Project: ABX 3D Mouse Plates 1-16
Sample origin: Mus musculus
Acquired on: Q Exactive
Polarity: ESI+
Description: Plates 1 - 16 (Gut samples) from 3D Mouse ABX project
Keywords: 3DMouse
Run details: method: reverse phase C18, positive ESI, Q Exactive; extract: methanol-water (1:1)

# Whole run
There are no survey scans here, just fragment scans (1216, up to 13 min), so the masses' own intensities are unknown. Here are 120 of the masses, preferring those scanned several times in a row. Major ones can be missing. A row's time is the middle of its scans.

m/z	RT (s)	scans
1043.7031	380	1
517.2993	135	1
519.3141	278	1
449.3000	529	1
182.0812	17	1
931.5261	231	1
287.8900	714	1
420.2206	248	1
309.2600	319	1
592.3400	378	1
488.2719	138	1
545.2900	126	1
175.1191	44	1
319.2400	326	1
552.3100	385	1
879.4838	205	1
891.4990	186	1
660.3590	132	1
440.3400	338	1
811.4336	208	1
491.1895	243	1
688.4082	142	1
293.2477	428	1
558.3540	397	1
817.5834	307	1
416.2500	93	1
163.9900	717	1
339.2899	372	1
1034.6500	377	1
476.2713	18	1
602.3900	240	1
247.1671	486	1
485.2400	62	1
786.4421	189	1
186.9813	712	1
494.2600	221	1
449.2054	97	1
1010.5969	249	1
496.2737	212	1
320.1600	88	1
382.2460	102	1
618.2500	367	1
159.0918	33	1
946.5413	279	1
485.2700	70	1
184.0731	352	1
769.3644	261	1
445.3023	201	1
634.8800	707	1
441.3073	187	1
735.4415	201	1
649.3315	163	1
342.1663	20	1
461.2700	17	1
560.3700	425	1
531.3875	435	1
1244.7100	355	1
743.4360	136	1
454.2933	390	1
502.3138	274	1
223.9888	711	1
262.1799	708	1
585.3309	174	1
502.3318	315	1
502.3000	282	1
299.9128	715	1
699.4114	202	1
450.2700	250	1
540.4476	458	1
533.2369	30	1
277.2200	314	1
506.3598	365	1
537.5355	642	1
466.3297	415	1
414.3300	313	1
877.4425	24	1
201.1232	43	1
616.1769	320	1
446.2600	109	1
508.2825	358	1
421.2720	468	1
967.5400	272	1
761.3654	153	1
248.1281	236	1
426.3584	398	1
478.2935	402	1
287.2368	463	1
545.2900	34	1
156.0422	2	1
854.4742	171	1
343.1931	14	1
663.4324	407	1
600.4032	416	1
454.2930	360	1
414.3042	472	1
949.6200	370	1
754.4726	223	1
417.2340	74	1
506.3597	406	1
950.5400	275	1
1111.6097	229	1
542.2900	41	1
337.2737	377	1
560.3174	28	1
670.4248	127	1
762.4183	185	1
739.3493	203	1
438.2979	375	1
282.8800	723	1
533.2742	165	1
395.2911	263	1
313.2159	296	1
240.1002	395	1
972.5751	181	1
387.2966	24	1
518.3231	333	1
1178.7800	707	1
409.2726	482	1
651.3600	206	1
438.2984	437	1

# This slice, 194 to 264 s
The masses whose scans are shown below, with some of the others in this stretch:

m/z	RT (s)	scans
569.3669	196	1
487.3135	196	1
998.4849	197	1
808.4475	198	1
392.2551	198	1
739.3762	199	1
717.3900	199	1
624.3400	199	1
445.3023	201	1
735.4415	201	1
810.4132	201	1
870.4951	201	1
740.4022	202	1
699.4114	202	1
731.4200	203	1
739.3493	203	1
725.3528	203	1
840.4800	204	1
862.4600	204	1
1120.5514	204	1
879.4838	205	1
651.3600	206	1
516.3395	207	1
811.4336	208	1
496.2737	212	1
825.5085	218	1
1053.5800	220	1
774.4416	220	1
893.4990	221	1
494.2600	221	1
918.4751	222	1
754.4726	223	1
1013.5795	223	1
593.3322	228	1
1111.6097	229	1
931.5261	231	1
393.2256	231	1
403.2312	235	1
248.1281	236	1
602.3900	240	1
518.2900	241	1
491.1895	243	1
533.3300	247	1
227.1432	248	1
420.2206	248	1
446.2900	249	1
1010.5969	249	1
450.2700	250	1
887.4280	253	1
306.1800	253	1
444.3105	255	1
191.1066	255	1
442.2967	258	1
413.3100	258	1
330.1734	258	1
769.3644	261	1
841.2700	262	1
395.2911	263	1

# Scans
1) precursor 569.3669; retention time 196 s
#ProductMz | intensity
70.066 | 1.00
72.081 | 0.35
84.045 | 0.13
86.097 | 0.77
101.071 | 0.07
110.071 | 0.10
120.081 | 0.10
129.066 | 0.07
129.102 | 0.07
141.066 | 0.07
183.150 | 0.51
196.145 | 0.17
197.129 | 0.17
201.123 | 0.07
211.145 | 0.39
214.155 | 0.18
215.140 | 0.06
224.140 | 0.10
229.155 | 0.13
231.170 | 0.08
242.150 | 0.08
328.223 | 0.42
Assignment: Likely formula C27H48N6O7 ([M+H]+, ion C27H49N6O7+). (p = 0.88).
Peaks: 70.066: C4H8N+ | 72.081: C4H10N+ | 84.045: C4H6NO+ | 86.097: C5H12N+ | 101.071: C4H9N2O+ | 110.071: C5H8N3+ | 120.081: C8H10N+ | 129.066: C5H9N2O2+ | 141.066: C6H9N2O2+ | 183.150: C10H19N2O+ | 196.145: C10H18N3O+ | 197.129: C10H17N2O2+ | 201.123: C9H17N2O3+ | 211.145: C11H19N2O2+ | 214.155: C10H20N3O2+ | 215.140: C10H19N2O3+ | 224.140: C11H18N3O2+ | 229.155: C11H21N2O3+ | 231.170: C11H23N2O3+ | 242.150: C11H20N3O3+ | 328.223: C16H30N3O4+

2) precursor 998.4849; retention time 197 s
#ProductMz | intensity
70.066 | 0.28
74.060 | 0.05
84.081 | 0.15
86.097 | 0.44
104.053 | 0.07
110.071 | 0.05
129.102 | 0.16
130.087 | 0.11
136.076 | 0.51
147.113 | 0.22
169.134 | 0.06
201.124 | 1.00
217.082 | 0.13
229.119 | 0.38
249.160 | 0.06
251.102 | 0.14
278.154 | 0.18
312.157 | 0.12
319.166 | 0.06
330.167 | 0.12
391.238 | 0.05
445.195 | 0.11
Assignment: Likely formula C44H71N9O15S ([M+H]+, ion C44H72N9O15S+). (p = 0.85).
Ranked candidates for C44H71N9O15S [M+H]+: CSCCC(NC(=O)C(CC(C)C)NC(=O)C(Cc1ccc(O)cc1)NC(=O)C(CC(=O)O)NC(=O)C(NC(=O)C(CC(C)C)NC(=O)C(N)CC(=O)O)C(C)O)C(=O)NC(CCCCN)C(=O)O (in silico) 10% | other 90%
Peaks: 70.066: C4H8N+ | 74.060: C3H8NO+ | 84.081: C5H10N+ | 86.097: C5H12N+ | 104.053: C4H10NS+ | 110.071: C5H8N3+ | 130.087: C6H12NO2+ | 136.076: C8H10NO+ | 147.113: C6H15N2O2+ | 169.134: C9H17N2O+ | 201.124: C9H17N2O3+ | 217.082: C8H13N2O5+ | 251.102: C12H15N2O4+

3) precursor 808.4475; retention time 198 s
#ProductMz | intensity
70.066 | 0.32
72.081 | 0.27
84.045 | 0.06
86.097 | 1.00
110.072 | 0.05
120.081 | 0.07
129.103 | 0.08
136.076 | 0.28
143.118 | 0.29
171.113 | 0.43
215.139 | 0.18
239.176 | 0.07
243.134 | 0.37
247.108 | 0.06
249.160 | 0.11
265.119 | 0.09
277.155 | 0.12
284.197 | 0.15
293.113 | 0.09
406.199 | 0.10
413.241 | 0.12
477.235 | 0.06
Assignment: Small ions: 143.118 C7H15N2O+, 136.076 C8H10NO+, 120.081 C8H10N+, 110.072 C5H8N3+, 86.097 C5H12N+, 84.045 C4H6NO+, 72.081 C4H10N+, 70.066 C4H8N+. Possible markers: 136.076 (tyrosine immonium), 86.097 (leucine or isoleucine immonium), 70.066 (proline immonium).

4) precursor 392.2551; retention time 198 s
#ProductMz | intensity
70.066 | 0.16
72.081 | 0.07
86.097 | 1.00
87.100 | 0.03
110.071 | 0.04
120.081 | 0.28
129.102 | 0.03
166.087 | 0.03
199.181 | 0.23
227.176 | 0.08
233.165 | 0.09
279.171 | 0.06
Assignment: Likely formula C21H33N3O4 ([M+H]+, ion C21H34N3O4+). (p = 0.98).
Ranked candidates for C21H33N3O4 [M+H]+: Ile-Phe-Ile, CCC(C)C(N)C(=O)NC(Cc1ccccc1)C(=O)NC(C(=O)O)C(C)CC 9% | Leu-Phe-Ile, CCC(C)C(NC(=O)C(Cc1ccccc1)NC(=O)C(N)CC(C)C)C(=O)O 7% | Leu-Phe-Leu, CC(C)CC(N)C(=O)NC(Cc1ccccc1)C(=O)NC(CC(C)C)C(=O)O 5% | Ile-Phe-Leu, CCC(C)C(N)C(=O)NC(Cc1ccccc1)C(=O)NC(CC(C)C)C(=O)O 3% | other 76%
Peaks: 70.066: C4H8N+ | 72.081: C4H10N+ | 86.097: C5H12N+ | 120.081: C8H10N+ | 199.181: C11H23N2O+ loss of C10H11NO3 | 227.176: C12H23N2O2+ loss of C9H11NO2 | 233.165: C14H21N2O+ loss of C7H13NO3 | 279.171: C15H23N2O3+ loss of C6H11NO

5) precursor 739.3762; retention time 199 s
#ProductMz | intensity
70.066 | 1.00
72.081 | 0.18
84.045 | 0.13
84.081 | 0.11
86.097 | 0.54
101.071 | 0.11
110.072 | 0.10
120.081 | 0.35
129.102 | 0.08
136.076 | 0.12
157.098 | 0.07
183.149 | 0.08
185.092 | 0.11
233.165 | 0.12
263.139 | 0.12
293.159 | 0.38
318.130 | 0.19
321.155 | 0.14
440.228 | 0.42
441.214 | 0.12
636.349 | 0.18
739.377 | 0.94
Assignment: Best ion formula, uncertain: C34H52N8NaO9+. Another ion of the same compound would help confirm this. (p = 0.73).
Peaks: 70.066: C4H8N+ | 72.081: C4H10N+ | 84.045: C4H6NO+ | 84.081: C5H10N+ | 86.097: C5H12N+ | 101.071: C4H9N2O+ | 110.072: C5H8N3+ | 120.081: C8H10N+ | 136.076: C8H10NO+ | 157.098: C7H13N2O2+ | 183.149: C10H19N2O+ | 185.092: C8H13N2O3+ | 233.165: C14H21N2O+ | 263.139: C14H19N2O3+ | 739.377: C34H52N8NaO9+ (precursor)

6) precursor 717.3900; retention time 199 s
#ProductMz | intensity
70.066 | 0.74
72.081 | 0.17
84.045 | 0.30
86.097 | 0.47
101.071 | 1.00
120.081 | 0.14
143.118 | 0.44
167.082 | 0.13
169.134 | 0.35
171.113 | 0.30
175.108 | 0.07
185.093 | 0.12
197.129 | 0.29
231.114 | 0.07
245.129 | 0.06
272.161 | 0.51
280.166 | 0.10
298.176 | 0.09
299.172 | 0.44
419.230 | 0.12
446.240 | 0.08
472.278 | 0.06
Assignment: Likely formula C34H52N8O9 ([M+H]+, ion C34H53N8O9+). (p = 0.74).
Peaks: 70.066: C4H8N+ | 72.081: C4H10N+ | 84.045: C4H6NO+ | 86.097: C5H12N+ | 101.071: C4H9N2O+ | 120.081: C8H10N+ | 143.118: C7H15N2O+ | 167.082: C8H11N2O2+ | 169.134: C9H17N2O+ | 171.113: C8H15N2O2+ | 175.108: C7H15N2O3+ | 185.093: C8H13N2O3+ | 197.129: C10H17N2O2+ | 231.114: C13H15N2O2+ | 245.129: C14H17N2O2+ | 272.161: C12H22N3O4+ | 280.166: C14H22N3O3+ | 298.176: C14H24N3O4+ | 472.278: C21H38N5O7+

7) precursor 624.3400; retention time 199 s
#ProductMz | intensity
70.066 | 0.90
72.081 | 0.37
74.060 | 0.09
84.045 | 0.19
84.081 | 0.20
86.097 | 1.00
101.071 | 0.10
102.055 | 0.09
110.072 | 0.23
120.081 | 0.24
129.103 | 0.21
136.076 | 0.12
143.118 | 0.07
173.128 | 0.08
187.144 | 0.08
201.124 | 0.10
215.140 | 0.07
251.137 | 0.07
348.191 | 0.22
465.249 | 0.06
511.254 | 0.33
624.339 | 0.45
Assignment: Best ion formula, uncertain: C31H47N5NaO7+. (p = 0.58).
Peaks: 70.066: C4H8N+ | 72.081: C4H10N+ | 74.060: C3H8NO+ | 84.045: C4H6NO+ | 84.081: C5H10N+ | 86.097: C5H12N+ | 101.071: C4H9N2O+ | 102.055: C4H8NO2+ | 110.072: C5H8N3+ | 120.081: C8H10N+ | 136.076: C8H10NO+ | 143.118: C7H15N2O+ | 173.128: C8H17N2O2+ | 187.144: C9H19N2O2+ | 201.124: C9H17N2O3+ | 215.140: C10H19N2O3+ | 251.137: C11H20N2NaO3+ | 348.191: C16H27N3NaO4+ | 624.339: C31H47N5NaO7+ (precursor)

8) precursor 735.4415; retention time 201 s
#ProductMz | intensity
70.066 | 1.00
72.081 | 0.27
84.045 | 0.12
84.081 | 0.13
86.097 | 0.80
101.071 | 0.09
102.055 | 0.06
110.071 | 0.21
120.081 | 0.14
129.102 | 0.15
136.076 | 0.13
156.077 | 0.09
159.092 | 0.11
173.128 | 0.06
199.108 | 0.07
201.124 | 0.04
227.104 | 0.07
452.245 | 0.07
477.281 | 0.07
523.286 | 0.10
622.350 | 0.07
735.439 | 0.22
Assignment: Best ion formula, uncertain: C35H59N8O9+. Another ion of the same compound would help confirm this. (p = 0.56).
Peaks: 70.066: C4H8N+ | 72.081: C4H10N+ | 84.045: C4H6NO+ | 84.081: C5H10N+ | 86.097: C5H12N+ | 101.071: C4H9N2O+ | 102.055: C4H8NO2+ | 110.071: C5H8N3+ | 120.081: C8H10N+ | 136.076: C8H10NO+ | 156.077: C6H10N3O2+ | 159.092: C10H11N2+ | 199.108: C9H15N2O3+ | 201.124: C9H17N2O3+ | 735.439: C35H59N8O9+ (precursor)

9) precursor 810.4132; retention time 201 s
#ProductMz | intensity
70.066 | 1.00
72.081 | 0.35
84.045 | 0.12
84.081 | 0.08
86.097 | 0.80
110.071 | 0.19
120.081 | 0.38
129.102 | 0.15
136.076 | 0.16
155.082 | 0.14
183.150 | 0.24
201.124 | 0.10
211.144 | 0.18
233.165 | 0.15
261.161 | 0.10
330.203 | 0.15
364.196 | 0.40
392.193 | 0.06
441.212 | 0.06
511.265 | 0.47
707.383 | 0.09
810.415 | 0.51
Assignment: Likely formula C37H57N9O10 ([M+Na]+, ion C37H57N9NaO10+). Another ion of the same compound would help confirm this. (p = 0.74).
Peaks: 70.066: C4H8N+ | 72.081: C4H10N+ | 84.045: C4H6NO+ | 84.081: C5H10N+ | 86.097: C5H12N+ | 110.071: C5H8N3+ | 120.081: C8H10N+ | 136.076: C8H10NO+ | 155.082: C7H11N2O2+ | 183.150: C10H19N2O+ | 201.124: C9H17N2O3+ | 211.144: C11H19N2O2+ | 233.165: C14H21N2O+ | 810.415: C37H57N9NaO10+ (precursor)

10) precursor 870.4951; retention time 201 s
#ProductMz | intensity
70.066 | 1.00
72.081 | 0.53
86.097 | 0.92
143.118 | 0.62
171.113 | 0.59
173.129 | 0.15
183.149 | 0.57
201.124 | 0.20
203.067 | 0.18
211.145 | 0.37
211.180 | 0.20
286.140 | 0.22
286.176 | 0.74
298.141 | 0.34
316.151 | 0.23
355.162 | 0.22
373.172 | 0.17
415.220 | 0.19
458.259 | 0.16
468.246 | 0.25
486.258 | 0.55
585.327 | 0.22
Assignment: Small ions: 143.118 C7H15N2O+, 86.097 C5H12N+, 72.081 C4H10N+, 70.066 C4H8N+. Possible markers: 86.097 (leucine or isoleucine immonium), 70.066 (proline immonium).

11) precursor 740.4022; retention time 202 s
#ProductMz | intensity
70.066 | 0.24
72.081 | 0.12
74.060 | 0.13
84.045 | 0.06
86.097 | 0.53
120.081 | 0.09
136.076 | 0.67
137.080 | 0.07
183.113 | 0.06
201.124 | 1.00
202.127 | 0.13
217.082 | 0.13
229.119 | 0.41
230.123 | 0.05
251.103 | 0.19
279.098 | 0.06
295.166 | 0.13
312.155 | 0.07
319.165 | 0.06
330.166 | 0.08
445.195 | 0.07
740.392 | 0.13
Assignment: Small ions: 136.076 C8H10NO+, 120.081 C8H10N+, 86.097 C5H12N+, 84.045 C4H6NO+, 74.060 C3H8NO+, 72.081 C4H10N+, 70.066 C4H8N+. Possible markers: 136.076 (tyrosine immonium), 86.097 (leucine or isoleucine immonium), 70.066 (proline immonium).

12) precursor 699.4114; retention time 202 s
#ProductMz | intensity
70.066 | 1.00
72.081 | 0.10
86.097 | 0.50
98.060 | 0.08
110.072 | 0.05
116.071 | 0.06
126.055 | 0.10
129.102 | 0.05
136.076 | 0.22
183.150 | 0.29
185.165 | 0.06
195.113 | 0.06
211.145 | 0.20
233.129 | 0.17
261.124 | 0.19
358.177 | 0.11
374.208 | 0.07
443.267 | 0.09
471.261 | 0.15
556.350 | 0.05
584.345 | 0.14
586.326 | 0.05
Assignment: Likely formula C36H54N6O8 ([M+H]+, ion C36H55N6O8+). (p = 0.85).
Peaks: 70.066: C4H8N+ | 72.081: C4H10N+ | 86.097: C5H12N+ | 98.060: C5H8NO+ | 110.072: C5H8N3+ | 116.071: C5H10NO2+ | 126.055: C6H8NO2+ | 136.076: C8H10NO+ | 183.150: C10H19N2O+ | 185.165: C10H21N2O+ | 195.113: C10H15N2O2+ | 211.145: C11H19N2O2+ | 233.129: C13H17N2O2+ | 261.124: C14H17N2O3+ | 358.177: C19H24N3O4+ | 374.208: C20H28N3O4+ | 471.261: C25H35N4O5+ | 556.350: C30H46N5O5+ loss of C6H9NO3 | 584.345: C31H46N5O6+ loss of C5H9NO2 | 586.326: C30H44N5O7+ loss of C6H11NO

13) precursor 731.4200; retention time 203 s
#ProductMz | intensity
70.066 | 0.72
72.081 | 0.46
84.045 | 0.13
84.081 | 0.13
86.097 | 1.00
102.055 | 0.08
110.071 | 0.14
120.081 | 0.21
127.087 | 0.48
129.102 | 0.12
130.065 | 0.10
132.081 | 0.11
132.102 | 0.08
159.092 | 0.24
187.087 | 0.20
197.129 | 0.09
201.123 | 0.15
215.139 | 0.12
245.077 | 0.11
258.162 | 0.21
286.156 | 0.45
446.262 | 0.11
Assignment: Small ions: 159.092 C10H11N2+, 132.102 C6H14NO2+, 132.081 C9H10N+, 130.065 C9H8N+, 127.087 C6H11N2O+, 120.081 C8H10N+, 110.071 C5H8N3+, 102.055 C4H8NO2+, 86.097 C5H12N+, 84.081 C5H10N+, 84.045 C4H6NO+, 72.081 C4H10N+, 70.066 C4H8N+. Possible markers: 159.092 (tryptophan immonium), 120.081 (phenylalanine immonium), 86.097 (leucine or isoleucine immonium).

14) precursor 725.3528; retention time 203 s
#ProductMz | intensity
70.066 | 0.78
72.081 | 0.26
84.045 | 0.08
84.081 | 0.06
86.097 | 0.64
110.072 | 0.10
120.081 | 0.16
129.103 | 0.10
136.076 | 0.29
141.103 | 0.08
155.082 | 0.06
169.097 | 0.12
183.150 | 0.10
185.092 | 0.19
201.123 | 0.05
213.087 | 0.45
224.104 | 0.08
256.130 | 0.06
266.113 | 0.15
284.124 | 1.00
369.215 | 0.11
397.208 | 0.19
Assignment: Likely formula C36H48N6O10 ([M+H]+, ion C36H49N6O10+). (p = 0.89).
Ranked candidates for C36H48N6O10 [M+H]+: CCC(C)C(NC(=O)C(C)NC(=O)C1CCCN1C(=O)C(N)CC(=O)O)C(=O)NC(Cc1ccc(O)cc1)C(=O)NC(Cc1ccccc1)C(=O)O (in silico) 13% | other 87%
Peaks: 70.066: C4H8N+ | 72.081: C4H10N+ | 84.045: C4H6NO+ | 84.081: C5H10N+ | 86.097: C5H12N+ | 110.072: C5H8N3+ | 120.081: C8H10N+ | 136.076: C8H10NO+ | 141.103: C7H13N2O+ | 155.082: C7H11N2O2+ | 169.097: C8H13N2O2+ | 183.150: C10H19N2O+ | 185.092: C8H13N2O3+ | 201.123: C9H17N2O3+ | 213.087: C9H13N2O4+ | 224.104: C10H14N3O3+ | 256.130: C11H18N3O4+ | 266.113: C12H16N3O4+ | 284.124: C12H18N3O5+

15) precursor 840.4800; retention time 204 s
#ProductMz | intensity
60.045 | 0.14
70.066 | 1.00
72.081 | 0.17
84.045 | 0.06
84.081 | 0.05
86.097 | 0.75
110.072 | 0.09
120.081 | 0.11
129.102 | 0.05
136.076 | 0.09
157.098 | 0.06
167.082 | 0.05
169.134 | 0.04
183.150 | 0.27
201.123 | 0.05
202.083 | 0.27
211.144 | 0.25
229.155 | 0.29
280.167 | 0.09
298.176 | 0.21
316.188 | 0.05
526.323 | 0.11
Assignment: Small ions: 157.098 C7H13N2O2+, 136.076 C8H10NO+, 120.081 C8H10N+, 86.097 C5H12N+, 84.081 C5H10N+, 84.045 C4H6NO+, 72.081 C4H10N+, 70.066 C4H8N+, 60.045 C2H6NO+. Possible markers: 86.097 (leucine or isoleucine immonium), 70.066 (proline immonium).

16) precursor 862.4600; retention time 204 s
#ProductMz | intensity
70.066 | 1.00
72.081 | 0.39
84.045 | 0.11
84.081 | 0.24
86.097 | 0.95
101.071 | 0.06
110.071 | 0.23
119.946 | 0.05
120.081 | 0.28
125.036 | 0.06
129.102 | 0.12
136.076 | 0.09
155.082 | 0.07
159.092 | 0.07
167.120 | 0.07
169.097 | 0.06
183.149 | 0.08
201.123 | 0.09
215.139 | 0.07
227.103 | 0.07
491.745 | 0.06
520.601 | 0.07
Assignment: Best ion formula, uncertain: C40H62N9O12+. What was isolated is the M+2 isotope of that ion. (p = 0.53)

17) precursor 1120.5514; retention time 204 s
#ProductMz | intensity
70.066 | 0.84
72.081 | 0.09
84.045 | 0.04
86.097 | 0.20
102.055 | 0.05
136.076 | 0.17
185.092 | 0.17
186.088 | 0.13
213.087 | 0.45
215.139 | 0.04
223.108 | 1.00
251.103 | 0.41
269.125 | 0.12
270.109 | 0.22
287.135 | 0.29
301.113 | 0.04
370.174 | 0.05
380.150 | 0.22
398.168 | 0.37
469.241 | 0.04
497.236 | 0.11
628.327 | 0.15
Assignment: Small ions: 136.076 C8H10NO+, 102.055 C4H8NO2+, 86.097 C5H12N+, 72.081 C4H10N+, 70.066 C4H8N+. Possible markers: 136.076 (tyrosine immonium), 86.097 (leucine or isoleucine immonium), 70.066 (proline immonium).

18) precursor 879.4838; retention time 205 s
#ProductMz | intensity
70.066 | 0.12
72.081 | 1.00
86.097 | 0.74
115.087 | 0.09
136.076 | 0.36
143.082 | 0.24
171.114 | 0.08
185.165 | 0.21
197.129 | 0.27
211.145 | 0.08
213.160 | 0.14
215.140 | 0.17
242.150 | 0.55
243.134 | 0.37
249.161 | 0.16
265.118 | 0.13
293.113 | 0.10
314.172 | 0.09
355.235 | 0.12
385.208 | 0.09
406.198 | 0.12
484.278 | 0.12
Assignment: Best ion formula, uncertain: C41H67N8O13+. (p = 0.59).
Peaks: 70.066: C4H8N+ | 72.081: C4H10N+ | 86.097: C5H12N+ | 115.087: C5H11N2O+ | 136.076: C8H10NO+ | 143.082: C6H11N2O2+ | 171.114: C8H15N2O2+ | 185.165: C10H21N2O+ | 197.129: C10H17N2O2+ | 211.145: C11H19N2O2+ | 213.160: C11H21N2O2+ | 215.140: C10H19N2O3+ | 242.150: C11H20N3O3+ | 243.134: C11H19N2O4+ | 249.161: C14H21N2O2+ | 265.118: C13H17N2O4+ | 293.113: C14H17N2O5+

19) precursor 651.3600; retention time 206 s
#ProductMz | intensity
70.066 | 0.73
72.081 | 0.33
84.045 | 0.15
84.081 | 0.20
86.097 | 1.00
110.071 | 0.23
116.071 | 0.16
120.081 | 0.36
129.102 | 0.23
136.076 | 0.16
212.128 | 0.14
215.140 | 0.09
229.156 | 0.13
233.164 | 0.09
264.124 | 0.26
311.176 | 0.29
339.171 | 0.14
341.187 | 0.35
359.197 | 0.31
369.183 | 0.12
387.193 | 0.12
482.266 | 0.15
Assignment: Candidate ion formulas, none certain: C32H51N4O10+, score 0.08. Small ions: 136.076 C8H10NO+, 120.081 C8H10N+, 116.071 C5H10NO2+, 110.071 C5H8N3+, 86.097 C5H12N+, 84.081 C5H10N+, 84.045 C4H6NO+, 72.081 C4H10N+, 70.066 C4H8N+. Possible markers: 136.076 (tyrosine immonium), 120.081 (phenylalanine immonium), 110.071 (histidine immonium).

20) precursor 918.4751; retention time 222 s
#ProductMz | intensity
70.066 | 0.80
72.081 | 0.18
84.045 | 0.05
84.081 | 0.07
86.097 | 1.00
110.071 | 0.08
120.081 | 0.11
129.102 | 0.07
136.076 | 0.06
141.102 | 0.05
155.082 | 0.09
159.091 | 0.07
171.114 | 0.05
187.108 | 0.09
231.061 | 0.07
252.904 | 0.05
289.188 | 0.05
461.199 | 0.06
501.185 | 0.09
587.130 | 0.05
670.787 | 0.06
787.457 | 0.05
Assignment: Small ions: 159.091 C10H11N2+, 155.082 C7H11N2O2+, 141.102 C7H13N2O+, 120.081 C8H10N+, 110.071 C5H8N3+, 86.097 C5H12N+, 84.081 C5H10N+, 84.045 C4H6NO+, 72.081 C4H10N+, 70.066 C4H8N+. Possible markers: 86.097 (leucine or isoleucine immonium), 70.066 (proline immonium).

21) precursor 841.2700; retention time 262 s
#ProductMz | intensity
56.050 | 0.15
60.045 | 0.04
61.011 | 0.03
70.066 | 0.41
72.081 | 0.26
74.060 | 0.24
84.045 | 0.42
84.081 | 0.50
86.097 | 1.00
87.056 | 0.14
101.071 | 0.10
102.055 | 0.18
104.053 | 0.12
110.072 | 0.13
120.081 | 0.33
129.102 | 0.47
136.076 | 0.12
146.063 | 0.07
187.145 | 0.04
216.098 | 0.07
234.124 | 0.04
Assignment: Small ions: 136.076 C8H10NO+, 120.081 C8H10N+, 110.072 C5H8N3+, 102.055 C4H8NO2+, 101.071 C4H9N2O+, 87.056 C3H7N2O+, 86.097 C5H12N+, 84.081 C5H10N+, 84.045 C4H6NO+, 74.060 C3H8NO+, 72.081 C4H10N+, 70.066 C4H8N+, 56.050 C3H6N+. Possible markers: 120.081 (phenylalanine immonium), 86.097 (leucine or isoleucine immonium), 84.081 (lysine or pipecolate immonium).

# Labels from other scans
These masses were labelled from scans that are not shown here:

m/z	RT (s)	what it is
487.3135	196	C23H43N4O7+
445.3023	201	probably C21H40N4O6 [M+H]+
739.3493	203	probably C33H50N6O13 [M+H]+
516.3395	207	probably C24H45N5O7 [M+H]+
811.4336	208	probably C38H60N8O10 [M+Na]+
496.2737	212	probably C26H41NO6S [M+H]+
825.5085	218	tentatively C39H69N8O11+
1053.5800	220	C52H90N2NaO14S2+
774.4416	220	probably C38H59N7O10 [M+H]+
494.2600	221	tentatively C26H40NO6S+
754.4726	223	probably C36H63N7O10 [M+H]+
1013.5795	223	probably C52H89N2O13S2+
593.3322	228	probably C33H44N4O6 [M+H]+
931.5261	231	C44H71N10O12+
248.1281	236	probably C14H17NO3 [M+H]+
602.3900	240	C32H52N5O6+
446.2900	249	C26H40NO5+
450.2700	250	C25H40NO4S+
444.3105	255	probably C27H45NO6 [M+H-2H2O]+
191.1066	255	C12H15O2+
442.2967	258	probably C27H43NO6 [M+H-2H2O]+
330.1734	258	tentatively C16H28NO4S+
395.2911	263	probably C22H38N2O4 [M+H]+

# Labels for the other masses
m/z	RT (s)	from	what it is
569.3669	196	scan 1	probably C27H48N6O7 [M+H]+
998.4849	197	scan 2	probably C44H71N9O15S [M+H]+
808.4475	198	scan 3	unassigned
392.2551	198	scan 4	probably C21H33N3O4 [M+H]+
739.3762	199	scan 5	tentatively C34H52N8NaO9+
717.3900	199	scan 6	probably C34H52N8O9 [M+H]+
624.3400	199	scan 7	tentatively C31H47N5NaO7+
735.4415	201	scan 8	tentatively C35H59N8O9+
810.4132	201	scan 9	probably C37H57N9O10 [M+Na]+
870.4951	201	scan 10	unassigned
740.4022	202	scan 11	unassigned
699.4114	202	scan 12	probably C36H54N6O8 [M+H]+
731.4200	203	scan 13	unassigned
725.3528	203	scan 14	probably C36H48N6O10 [M+H]+
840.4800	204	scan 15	unassigned
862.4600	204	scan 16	perhaps an isotope peak of C40H62N9O12+
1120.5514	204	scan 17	unassigned
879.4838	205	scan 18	tentatively C41H67N8O13+
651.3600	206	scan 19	unassigned
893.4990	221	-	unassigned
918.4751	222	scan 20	unassigned
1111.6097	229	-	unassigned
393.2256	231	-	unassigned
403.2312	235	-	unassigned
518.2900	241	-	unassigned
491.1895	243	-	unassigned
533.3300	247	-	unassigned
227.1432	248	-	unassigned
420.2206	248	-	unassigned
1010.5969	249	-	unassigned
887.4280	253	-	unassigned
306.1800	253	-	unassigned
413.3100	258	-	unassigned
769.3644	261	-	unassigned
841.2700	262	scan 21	unassigned